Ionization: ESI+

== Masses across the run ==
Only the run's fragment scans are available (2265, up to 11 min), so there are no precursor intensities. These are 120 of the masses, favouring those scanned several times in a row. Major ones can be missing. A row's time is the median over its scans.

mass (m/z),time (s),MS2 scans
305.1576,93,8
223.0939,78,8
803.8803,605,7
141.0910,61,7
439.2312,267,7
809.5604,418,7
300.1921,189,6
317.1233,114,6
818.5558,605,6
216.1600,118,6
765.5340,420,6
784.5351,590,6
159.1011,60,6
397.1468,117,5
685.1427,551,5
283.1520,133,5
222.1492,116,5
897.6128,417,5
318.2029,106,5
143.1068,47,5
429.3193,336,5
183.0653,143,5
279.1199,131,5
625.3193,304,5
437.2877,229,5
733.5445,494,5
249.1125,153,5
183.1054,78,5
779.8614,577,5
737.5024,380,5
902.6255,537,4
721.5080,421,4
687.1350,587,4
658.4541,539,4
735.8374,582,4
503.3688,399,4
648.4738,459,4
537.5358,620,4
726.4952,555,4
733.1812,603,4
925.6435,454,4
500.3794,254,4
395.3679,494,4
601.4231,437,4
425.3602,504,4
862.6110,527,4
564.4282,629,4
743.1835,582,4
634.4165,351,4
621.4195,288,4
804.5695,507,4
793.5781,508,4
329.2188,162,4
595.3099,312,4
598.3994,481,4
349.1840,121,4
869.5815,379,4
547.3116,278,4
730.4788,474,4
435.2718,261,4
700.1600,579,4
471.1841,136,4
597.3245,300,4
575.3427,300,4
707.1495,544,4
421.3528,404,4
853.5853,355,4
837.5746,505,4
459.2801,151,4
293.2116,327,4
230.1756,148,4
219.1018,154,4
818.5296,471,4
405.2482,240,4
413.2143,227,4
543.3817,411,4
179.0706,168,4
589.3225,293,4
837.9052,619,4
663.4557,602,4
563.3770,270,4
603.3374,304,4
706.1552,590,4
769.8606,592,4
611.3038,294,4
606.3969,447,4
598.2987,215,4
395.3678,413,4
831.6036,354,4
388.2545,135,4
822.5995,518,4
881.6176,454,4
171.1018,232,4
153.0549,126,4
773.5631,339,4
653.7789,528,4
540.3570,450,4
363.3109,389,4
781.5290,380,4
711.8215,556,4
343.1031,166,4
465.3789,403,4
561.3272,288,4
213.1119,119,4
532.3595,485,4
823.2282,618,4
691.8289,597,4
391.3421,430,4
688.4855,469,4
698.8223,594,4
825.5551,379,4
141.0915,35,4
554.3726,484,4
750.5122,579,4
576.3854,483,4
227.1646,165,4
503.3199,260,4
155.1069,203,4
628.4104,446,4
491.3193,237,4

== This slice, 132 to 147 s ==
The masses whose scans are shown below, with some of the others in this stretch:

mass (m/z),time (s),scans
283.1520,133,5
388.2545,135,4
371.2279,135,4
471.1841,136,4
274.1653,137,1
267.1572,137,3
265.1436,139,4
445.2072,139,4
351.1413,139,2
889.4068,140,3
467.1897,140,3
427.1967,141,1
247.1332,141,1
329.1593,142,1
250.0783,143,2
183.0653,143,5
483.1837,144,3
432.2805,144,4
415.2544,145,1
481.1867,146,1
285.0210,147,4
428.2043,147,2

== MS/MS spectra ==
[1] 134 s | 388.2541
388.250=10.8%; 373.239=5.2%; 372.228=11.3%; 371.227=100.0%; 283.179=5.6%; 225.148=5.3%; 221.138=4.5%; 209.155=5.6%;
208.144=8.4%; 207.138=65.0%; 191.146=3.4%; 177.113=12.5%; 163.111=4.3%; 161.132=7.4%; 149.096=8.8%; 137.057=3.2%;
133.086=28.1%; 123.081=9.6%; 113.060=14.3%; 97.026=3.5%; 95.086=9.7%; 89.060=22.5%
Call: [M+NH4]+ of C16H34O9, probably Octaethylene glycol, OCCOCCOCCOCCOCCOCCOCCOCCO. Confidence 0.82.
Structure candidates for C16H34O9 [M+NH4]+, most likely first:
Octaethylene glycol, OCCOCCOCCOCCOCCOCCOCCOCCO, p=82%
not listed, p=18%
Peak assignments:
m/z 89.060 C4H9O2+ from *CCOCCO
m/z 95.086 C7H11+
m/z 113.060 C6H9O2+
m/z 123.081 C8H11O+
m/z 133.086 C6H13O3+ from *CCOCCOCCO
m/z 149.096 C10H13O+
m/z 161.132 C12H17+
m/z 163.111 C11H15O+
m/z 177.113 C8H17O4+ from *CCOCCOCCOCCO
m/z 207.138 C13H19O2+
m/z 209.155 C13H21O2+
m/z 225.148 C13H21O3+
m/z 371.227 C16H35O9+ (NH3 lost)
m/z 388.250 precursor

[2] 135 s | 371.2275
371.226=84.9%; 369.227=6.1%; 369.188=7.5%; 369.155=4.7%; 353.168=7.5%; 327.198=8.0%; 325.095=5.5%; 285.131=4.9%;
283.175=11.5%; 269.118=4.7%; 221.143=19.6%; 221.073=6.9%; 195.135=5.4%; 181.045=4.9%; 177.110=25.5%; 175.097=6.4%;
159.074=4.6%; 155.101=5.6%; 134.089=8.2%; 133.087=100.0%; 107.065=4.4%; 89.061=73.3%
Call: Comes out with scan 1, and together they fit one molecule, C16H34O9, as [M+NH4]+ there and [M+H]+ here. That would make the ion C16H35O9+.
Peak assignments:
m/z 89.061 C4H9O2+
m/z 133.087 C6H13O3+
m/z 175.097 C8H15O4+
m/z 283.175 C12H27O7+ (C4H8O2 lost)
m/z 371.226 precursor

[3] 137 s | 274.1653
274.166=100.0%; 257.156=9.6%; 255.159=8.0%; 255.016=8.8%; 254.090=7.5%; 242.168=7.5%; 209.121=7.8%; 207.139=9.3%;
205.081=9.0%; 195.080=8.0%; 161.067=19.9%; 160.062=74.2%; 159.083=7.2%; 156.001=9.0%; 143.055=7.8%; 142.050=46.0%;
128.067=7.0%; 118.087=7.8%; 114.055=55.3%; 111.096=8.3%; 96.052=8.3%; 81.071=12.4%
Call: Fragments with one fitting formula: 160.062 C7H6N5+, 142.050 C6H8NO3+, 118.087 C5H12NO2+, 114.055 C5H8NO2+.

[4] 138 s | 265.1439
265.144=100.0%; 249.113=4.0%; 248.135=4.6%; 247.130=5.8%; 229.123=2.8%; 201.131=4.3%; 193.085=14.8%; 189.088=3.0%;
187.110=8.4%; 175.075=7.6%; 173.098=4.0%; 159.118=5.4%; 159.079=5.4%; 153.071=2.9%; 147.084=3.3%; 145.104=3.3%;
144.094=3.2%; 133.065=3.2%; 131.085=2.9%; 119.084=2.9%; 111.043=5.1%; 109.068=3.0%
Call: Ion formula C15H21O4+; adduct and structure open. A better scan would help confirm this.

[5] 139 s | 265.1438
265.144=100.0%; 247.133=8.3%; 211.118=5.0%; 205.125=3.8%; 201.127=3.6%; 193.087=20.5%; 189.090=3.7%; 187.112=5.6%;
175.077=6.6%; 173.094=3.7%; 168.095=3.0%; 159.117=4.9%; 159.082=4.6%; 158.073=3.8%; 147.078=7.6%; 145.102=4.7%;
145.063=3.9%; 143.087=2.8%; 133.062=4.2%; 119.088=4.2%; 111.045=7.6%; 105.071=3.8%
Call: Ion formula C15H21O4+; adduct and structure open. A better scan would help confirm this.

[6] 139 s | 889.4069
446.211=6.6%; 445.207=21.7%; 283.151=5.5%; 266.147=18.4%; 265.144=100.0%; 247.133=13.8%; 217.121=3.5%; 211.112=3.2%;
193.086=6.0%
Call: Best ion formula, uncertain: C42H65O20+. Confidence 0.68.
Peak assignments:
m/z 193.086 C11H13O3+
m/z 247.133 C15H19O3+
m/z 265.144 C15H21O4+
m/z 445.207 C21H33O10+

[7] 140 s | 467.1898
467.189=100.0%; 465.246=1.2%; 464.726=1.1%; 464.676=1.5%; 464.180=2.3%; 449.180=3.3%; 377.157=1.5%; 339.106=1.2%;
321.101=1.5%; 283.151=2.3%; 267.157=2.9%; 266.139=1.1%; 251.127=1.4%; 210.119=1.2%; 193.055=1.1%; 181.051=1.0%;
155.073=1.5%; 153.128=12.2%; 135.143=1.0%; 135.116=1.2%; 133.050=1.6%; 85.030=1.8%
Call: Best ion formula, uncertain: C21H32NaO10+. A better scan would help confirm this.

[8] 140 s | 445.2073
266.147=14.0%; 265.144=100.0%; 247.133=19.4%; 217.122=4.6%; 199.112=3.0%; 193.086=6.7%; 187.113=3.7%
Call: Level 2: C21H32O10 | [M+H]+ | O1CC2(C)CC(OC3OC(CO)C(O)C(O)C3O)CC1(C)C2(O)C=CC(C)=CC(=O)O Stereochemistry is not determined.
Peak assignments:
m/z 193.086 C11H13O3+
m/z 199.112 C14H15O+
m/z 217.122 C14H17O2+
m/z 247.133 C15H19O3+
m/z 265.144 C15H21O4+

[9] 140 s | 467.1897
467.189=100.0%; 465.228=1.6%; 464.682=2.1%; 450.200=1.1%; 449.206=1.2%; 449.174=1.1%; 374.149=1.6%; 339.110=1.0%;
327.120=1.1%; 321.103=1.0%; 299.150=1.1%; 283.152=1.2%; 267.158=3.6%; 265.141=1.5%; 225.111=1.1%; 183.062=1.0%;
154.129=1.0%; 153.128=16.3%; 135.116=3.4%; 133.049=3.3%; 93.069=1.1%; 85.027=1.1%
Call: Elutes with scan 8, and together they fit one molecule, C21H32O10, as [M+H]+ there and [M+Na]+ here. That would make the ion C21H32NaO10+.
Peak assignments:
m/z 85.027 C2H6NaO2+
m/z 93.069 C7H9+
m/z 133.049 C5H9O4+
m/z 135.116 C10H15+
m/z 153.128 C10H17O+
m/z 183.062 C7H12NaO4+
m/z 225.111 C12H17O4+
m/z 265.141 C13H22NaO4+
m/z 267.158 C15H23O4+
m/z 283.152 C13H24NaO5+
m/z 299.150 C15H23O6+
m/z 467.189 precursor

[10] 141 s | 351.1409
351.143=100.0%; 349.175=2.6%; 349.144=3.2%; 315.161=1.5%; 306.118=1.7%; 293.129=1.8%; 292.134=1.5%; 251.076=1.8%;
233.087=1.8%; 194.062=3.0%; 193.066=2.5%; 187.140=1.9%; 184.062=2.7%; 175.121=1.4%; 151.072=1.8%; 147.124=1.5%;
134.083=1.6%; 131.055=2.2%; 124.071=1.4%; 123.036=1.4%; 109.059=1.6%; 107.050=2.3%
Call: Best ion formula, uncertain: C16H24NaO7+. Another ion of the same compound would help confirm this.

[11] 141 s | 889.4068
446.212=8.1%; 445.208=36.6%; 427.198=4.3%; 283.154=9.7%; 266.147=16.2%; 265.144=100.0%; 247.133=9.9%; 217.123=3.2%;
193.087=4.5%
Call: Comes out with scan 8, and together they fit one molecule, C21H32O10, as [M+H]+ there and [2M+H]+ here. The ion is then C42H65O20+.
Peak assignments:
m/z 247.133 C15H19O3+
m/z 265.144 C15H21O4+
m/z 283.154 C15H23O5+
m/z 427.198 C21H31O9+
m/z 445.208 C21H33O10+

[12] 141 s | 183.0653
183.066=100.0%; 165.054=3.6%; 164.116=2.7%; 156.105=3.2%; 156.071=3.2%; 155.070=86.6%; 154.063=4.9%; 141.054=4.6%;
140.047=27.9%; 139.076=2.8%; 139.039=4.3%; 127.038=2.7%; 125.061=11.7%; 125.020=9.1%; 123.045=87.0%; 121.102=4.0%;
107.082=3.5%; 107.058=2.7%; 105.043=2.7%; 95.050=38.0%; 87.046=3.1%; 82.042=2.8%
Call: [M+H]+ of C9H10O4; best candidate, uncertain: Syringaldehyde, COc1cc(C=O)cc(OC)c1O. Confidence 0.69. Likely class: Phenols.
Structure candidates for C9H10O4 [M+H]+, most likely first:
Syringaldehyde, COc1cc(C=O)cc(OC)c1O, p=69%
not listed, p=31%
Peak assignments:
m/z 95.050 C6H7O+ (C3H4O3 lost)
m/z 123.045 C7H7O2+ (C2H4O2 lost)
m/z 139.039 C7H7O3+ (C2H4O lost)
m/z 140.047 C7H8O3+•
m/z 141.054 C7H9O3+ (C2H2O lost)
m/z 155.070 C8H11O3+ (CO lost)
m/z 165.054 C9H9O3+ (H2O lost)
m/z 183.066 precursor

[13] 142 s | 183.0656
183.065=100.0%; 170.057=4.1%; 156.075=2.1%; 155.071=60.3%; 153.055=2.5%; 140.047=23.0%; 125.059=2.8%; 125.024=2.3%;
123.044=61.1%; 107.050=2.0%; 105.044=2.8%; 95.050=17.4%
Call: Tentatively Syringaldehyde, COc1cc(C=O)cc(OC)c1O or a related isomer (C9H10O4, [M+H]+). Confidence 0.63.
Structure candidates for C9H10O4 [M+H]+, most likely first:
Syringaldehyde, COc1cc(C=O)cc(OC)c1O, p=34%
COC1=C(OC)C2OC2(C=O)C=C1, p=3%
not listed, p=63%
Peak assignments:
m/z 95.050 C6H7O+ (C3H4O3 lost)
m/z 123.044 C7H7O2+ (C2H4O2 lost)
m/z 125.059 C7H9O2+ (C2H2O2 lost)
m/z 140.047 C7H8O3+•
m/z 153.055 C8H9O3+ (CH2O lost)
m/z 155.071 C8H11O3+ (CO lost)
m/z 183.065 precursor

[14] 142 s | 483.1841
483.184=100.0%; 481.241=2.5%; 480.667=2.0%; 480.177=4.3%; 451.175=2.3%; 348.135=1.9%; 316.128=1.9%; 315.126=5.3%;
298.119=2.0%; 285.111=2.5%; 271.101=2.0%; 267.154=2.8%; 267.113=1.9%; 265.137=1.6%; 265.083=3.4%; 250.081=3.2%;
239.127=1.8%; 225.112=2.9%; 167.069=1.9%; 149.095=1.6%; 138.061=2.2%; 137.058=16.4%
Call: Tentatively CC(CCc1ccc(O)cc1)OC1OC(COC2OCC(O)(CO)C2O)C(O)C(O)C1O or a related isomer (C21H32O11, [M+Na]+). Another ion of the same compound would help confirm this. Confidence 0.64.
Peak assignments:
m/z 137.058 C6H10NaO2+
m/z 149.095 C8H14NaO+
m/z 167.069 C9H11O3+
m/z 225.112 C12H17O4+
m/z 239.127 C13H19O4+
m/z 250.081 C11H15NaO5+•
m/z 271.101 C9H19O9+
m/z 298.119 C18H18O4+•
m/z 483.184 precursor

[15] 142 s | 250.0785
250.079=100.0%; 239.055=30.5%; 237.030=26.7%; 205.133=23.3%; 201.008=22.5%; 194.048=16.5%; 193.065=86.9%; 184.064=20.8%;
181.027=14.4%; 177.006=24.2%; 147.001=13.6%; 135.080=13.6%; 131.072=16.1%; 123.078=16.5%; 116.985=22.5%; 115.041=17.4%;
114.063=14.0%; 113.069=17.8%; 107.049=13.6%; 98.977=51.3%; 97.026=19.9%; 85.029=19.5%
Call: Unassigned.

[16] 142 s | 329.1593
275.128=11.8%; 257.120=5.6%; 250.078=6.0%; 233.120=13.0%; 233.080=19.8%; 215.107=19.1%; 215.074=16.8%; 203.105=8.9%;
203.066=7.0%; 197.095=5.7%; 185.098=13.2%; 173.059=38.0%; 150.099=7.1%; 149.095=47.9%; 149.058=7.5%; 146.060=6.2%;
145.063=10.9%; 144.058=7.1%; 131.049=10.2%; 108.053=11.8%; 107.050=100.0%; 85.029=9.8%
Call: Ion formula C16H25O7+; adduct and structure open. Another ion of the same compound would help confirm this. Confidence 0.92.
Peak assignments:
m/z 85.029 C4H5O2+
m/z 107.050 C7H7O+
m/z 131.049 C9H7O+
m/z 149.095 C10H13O+
m/z 173.059 C11H9O2+
m/z 215.107 C14H15O2+
m/z 233.080 C13H13O4+
m/z 275.128 C16H19O4+ (3 H2O lost)

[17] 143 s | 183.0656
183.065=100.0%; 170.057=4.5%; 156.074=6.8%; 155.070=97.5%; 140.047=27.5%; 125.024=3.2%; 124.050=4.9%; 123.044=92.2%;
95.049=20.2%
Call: [M+H]+ of C9H10O4, probably Syringaldehyde, COc1cc(C=O)cc(OC)c1O. Confidence 0.71.
Structure candidates for C9H10O4 [M+H]+, most likely first:
Syringaldehyde, COc1cc(C=O)cc(OC)c1O, p=71%
not listed, p=29%
Peak assignments:
m/z 95.049 C6H7O+ (C3H4O3 lost)
m/z 123.044 C7H7O2+ (C2H4O2 lost)
m/z 140.047 C7H8O3+•
m/z 155.070 C8H11O3+ (CO lost)
m/z 183.065 precursor

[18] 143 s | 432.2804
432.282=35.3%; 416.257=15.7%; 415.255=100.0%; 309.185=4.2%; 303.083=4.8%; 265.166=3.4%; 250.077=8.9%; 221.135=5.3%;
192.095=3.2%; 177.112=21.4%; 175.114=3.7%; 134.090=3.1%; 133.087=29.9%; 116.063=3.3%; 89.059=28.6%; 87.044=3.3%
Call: [M+NH4]+ of C18H38O10; best candidate, uncertain: Nonaethylene glycol, OCCOCCOCCOCCOCCOCCOCCOCCOCCO. Another ion of the same compound would help confirm this. Confidence 0.57.
Peak assignments:
m/z 89.059 C4H9O2+
m/z 133.087 C6H13O3+
m/z 177.112 C8H17O4+
m/z 415.255 C18H39O10+ (NH3 lost)
m/z 432.282 precursor

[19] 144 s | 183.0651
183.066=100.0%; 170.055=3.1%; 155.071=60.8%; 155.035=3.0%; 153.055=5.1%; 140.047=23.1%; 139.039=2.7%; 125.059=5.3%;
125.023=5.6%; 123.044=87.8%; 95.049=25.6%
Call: Neutral formula C9H10O4 ([M+H]+); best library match Syringaldehyde, SMILES COc1cc(C=O)cc(OC)c1O.
Peak assignments:
m/z 95.049 C6H7O+ (C3H4O3 lost)
m/z 123.044 C7H7O2+ (C2H4O2 lost)
m/z 140.047 C7H8O3+•
m/z 155.071 C8H11O3+ (CO lost)
m/z 183.066 precursor

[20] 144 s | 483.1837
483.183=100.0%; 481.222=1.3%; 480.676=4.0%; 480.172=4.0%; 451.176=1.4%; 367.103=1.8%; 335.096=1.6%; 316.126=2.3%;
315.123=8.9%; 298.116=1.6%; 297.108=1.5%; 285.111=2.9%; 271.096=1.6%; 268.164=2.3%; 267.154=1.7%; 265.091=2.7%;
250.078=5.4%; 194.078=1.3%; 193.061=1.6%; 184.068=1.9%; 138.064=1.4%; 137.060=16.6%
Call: Tentatively CC(CCc1ccc(O)cc1)OC1OC(COC2OCC(O)(CO)C2O)C(O)C(O)C1O or a related isomer (C21H32O11, [M+Na]+). Another ion of the same compound would help confirm this. Confidence 0.68.
Peak assignments:
m/z 137.060 C8H9O2+
m/z 265.091 C10H17O8+
m/z 285.111 C15H18NaO4+
m/z 315.123 C18H19O5+
m/z 483.183 precursor

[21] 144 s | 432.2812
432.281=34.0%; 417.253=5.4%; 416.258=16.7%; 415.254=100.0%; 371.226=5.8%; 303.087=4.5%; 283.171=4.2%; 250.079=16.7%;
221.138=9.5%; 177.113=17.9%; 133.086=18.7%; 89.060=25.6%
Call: [M+NH4]+ of C18H38O10, probably Nonaethylene glycol, OCCOCCOCCOCCOCCOCCOCCOCCOCCO. Confidence 0.84. Likely class: Organooxygen compounds.
Structure candidates for C18H38O10 [M+NH4]+, most likely first:
Nonaethylene glycol, OCCOCCOCCOCCOCCOCCOCCOCCOCCO, p=84%
not listed, p=16%
Peak assignments:
m/z 89.060 C4H9O2+ from *CCOCCO
m/z 133.086 C6H13O3+ from *CCOCCOCCO
m/z 177.113 C8H17O4+ from *CCOCCOCCOCCO
m/z 221.138 C10H21O5+ from *CCOCCOCCOCCOCCO
m/z 371.226 C16H35O9+ from *OCCOCCOCCOCCOCCOCCOCCOCCO
m/z 415.254 C18H39O10+ (NH3 lost)
m/z 432.281 precursor

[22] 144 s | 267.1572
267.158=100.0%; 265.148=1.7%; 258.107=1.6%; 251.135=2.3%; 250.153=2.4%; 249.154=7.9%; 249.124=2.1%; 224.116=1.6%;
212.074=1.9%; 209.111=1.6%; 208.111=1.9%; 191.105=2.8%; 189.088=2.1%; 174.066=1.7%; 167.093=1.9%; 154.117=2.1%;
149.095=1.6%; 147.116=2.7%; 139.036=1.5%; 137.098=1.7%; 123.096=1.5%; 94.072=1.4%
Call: Best ion formula, uncertain: C13H24NaO4+. A better scan would help confirm this.

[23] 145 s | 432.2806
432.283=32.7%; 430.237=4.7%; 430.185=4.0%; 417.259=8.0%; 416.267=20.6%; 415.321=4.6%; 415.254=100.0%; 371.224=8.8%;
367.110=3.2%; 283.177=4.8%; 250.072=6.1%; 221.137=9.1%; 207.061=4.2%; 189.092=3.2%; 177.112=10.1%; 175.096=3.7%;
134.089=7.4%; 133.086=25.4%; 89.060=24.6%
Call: [M+NH4]+ of C18H38O10, probably Nonaethylene glycol, OCCOCCOCCOCCOCCOCCOCCOCCOCCO. Confidence 0.81. Likely class: Organooxygen compounds.
Structure candidates for C18H38O10 [M+NH4]+, most likely first:
Nonaethylene glycol, OCCOCCOCCOCCOCCOCCOCCOCCOCCO, p=81%
not listed, p=19%
Peak assignments:
m/z 89.060 C4H9O2+ from *CCOCCO
m/z 133.086 C6H13O3+ from *CCOCCOCCO
m/z 177.112 C8H17O4+ from *CCOCCOCCOCCO
m/z 415.254 C18H39O10+ (NH3 lost)
m/z 432.283 precursor

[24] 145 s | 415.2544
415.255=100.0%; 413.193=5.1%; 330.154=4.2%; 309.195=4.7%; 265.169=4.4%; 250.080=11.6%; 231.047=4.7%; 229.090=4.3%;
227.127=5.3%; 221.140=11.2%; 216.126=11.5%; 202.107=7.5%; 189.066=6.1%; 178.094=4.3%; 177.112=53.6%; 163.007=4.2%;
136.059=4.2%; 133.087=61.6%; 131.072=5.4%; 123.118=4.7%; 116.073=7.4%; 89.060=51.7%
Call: Elutes with scan 21, and together they fit one molecule, C18H38O10, as [M+NH4]+ there and [M+H]+ here. [M+H]+ of C18H38O10, probably Nonaethylene glycol, OCCOCCOCCOCCOCCOCCOCCOCCOCCO. Confidence 0.82.
Structure candidates for C18H38O10 [M+H]+, most likely first:
Nonaethylene glycol, OCCOCCOCCOCCOCCOCCOCCOCCOCCO, p=82%
OCCOCCOCCOCC(COCCO)COCCOCCOCCO, p=6%
not listed, p=12%
Peak assignments:
m/z 89.060 C4H9O2+ from *CCOCCO
m/z 133.087 C6H13O3+ from *CCOCCOCCO
m/z 177.112 C8H17O4+ from *CCOCCOCCOCCO
m/z 227.127 C12H19O4+
m/z 415.255 precursor

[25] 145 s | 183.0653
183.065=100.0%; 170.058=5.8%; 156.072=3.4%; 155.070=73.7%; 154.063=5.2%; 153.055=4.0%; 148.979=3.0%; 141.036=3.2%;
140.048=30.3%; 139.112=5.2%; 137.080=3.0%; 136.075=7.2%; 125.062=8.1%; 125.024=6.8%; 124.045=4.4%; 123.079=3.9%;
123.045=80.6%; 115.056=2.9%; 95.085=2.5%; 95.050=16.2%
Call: Likely formula C9H10O4 ([M+H]+, ion C9H11O4+). A better scan would help confirm this. Confidence 0.92.
Structure candidates for C9H10O4 [M+H]+, most likely first:
Syringaldehyde, COc1cc(C=O)cc(OC)c1O, p=26%
5-hydroxy-2,4-dimethoxybenzaldehyde, COc1cc(OC)c(C=O)cc1O, p=3%
4-hydroxy-2,5-dimethoxybenzaldehyde, COc1cc(C=O)c(OC)cc1O, p=3%
not listed, p=68%
Peak assignments:
m/z 123.045 C7H7O2+ (C2H4O2 lost)
m/z 125.024 C6H5O3+ (C3H6O lost)
m/z 140.048 C7H8O3+•
m/z 153.055 C8H9O3+ (CH2O lost)
m/z 155.070 C8H11O3+ (CO lost)
m/z 183.065 precursor

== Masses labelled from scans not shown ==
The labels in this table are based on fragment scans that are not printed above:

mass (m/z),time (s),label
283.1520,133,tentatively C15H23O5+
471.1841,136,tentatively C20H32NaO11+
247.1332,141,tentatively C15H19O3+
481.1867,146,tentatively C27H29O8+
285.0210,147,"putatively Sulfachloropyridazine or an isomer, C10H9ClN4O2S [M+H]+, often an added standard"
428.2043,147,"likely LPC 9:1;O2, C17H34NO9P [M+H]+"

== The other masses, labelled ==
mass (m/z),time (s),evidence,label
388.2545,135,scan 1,"likely Octaethylene glycol, C16H34O9 [M+NH4]+, usually a lab contaminant"
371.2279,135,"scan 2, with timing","probably [M+H]+ of the molecule that gives 388.2545 (likely Octaethylene glycol), usually a lab contaminant"
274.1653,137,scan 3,no label
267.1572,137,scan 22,tentatively C13H24NaO4+
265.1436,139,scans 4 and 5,probably C15H21O4+
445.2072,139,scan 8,"putatively CC(C=CC1(O)C2(C)COC1(C)CC(OC1OC(CO)C(O)C(O)C1O)C2)=CC(=O)O or an isomer, C21H32O10 [M+H]+"
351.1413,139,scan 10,tentatively C16H24NaO7+
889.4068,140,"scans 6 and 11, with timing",probably [2M+H]+ of the molecule that gives 445.2072 (C21H32O10)
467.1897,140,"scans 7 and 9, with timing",probably [M+Na]+ of the molecule that gives 445.2072 (C21H32O10)
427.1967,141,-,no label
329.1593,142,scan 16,probably C16H25O7+
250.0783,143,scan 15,no label
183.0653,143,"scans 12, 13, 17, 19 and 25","likely Syringaldehyde, C9H10O4 [M+H]+"
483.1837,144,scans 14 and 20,"tentatively CC(CCc1ccc(O)cc1)OC1OC(COC2OCC(O)(CO)C2O)C(O)C(O)C1O or an isomer, C21H32O11 [M+Na]+"
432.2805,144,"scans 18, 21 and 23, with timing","probably [M+NH4]+ of the molecule that gives 415.2544 (likely Nonaethylene glycol), usually a lab contaminant"
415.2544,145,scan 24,"likely Nonaethylene glycol, C18H38O10 [M+H]+, usually a lab contaminant"

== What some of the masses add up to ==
- At 135 s, 2 masses probably come from one molecule, likely Octaethylene glycol (C16H34O9), usually a lab contaminant: 388.2545 [M+NH4]+ and 371.2279 [M+H]+.
- At 139 s, 3 masses probably come from one molecule, putatively CC(C=CC1(O)C2(C)COC1(C)CC(OC1OC(CO)C(O)C(O)C1O)C2)=CC(=O)O or an isomer (C21H32O10): 445.2072 [M+H]+, 467.1897 [M+Na]+ and 889.4068 [2M+H]+.
- At 145 s, 2 masses probably come from one molecule, likely Nonaethylene glycol (C18H38O10), usually a lab contaminant: 415.2544 [M+H]+ and 432.2805 [M+NH4]+.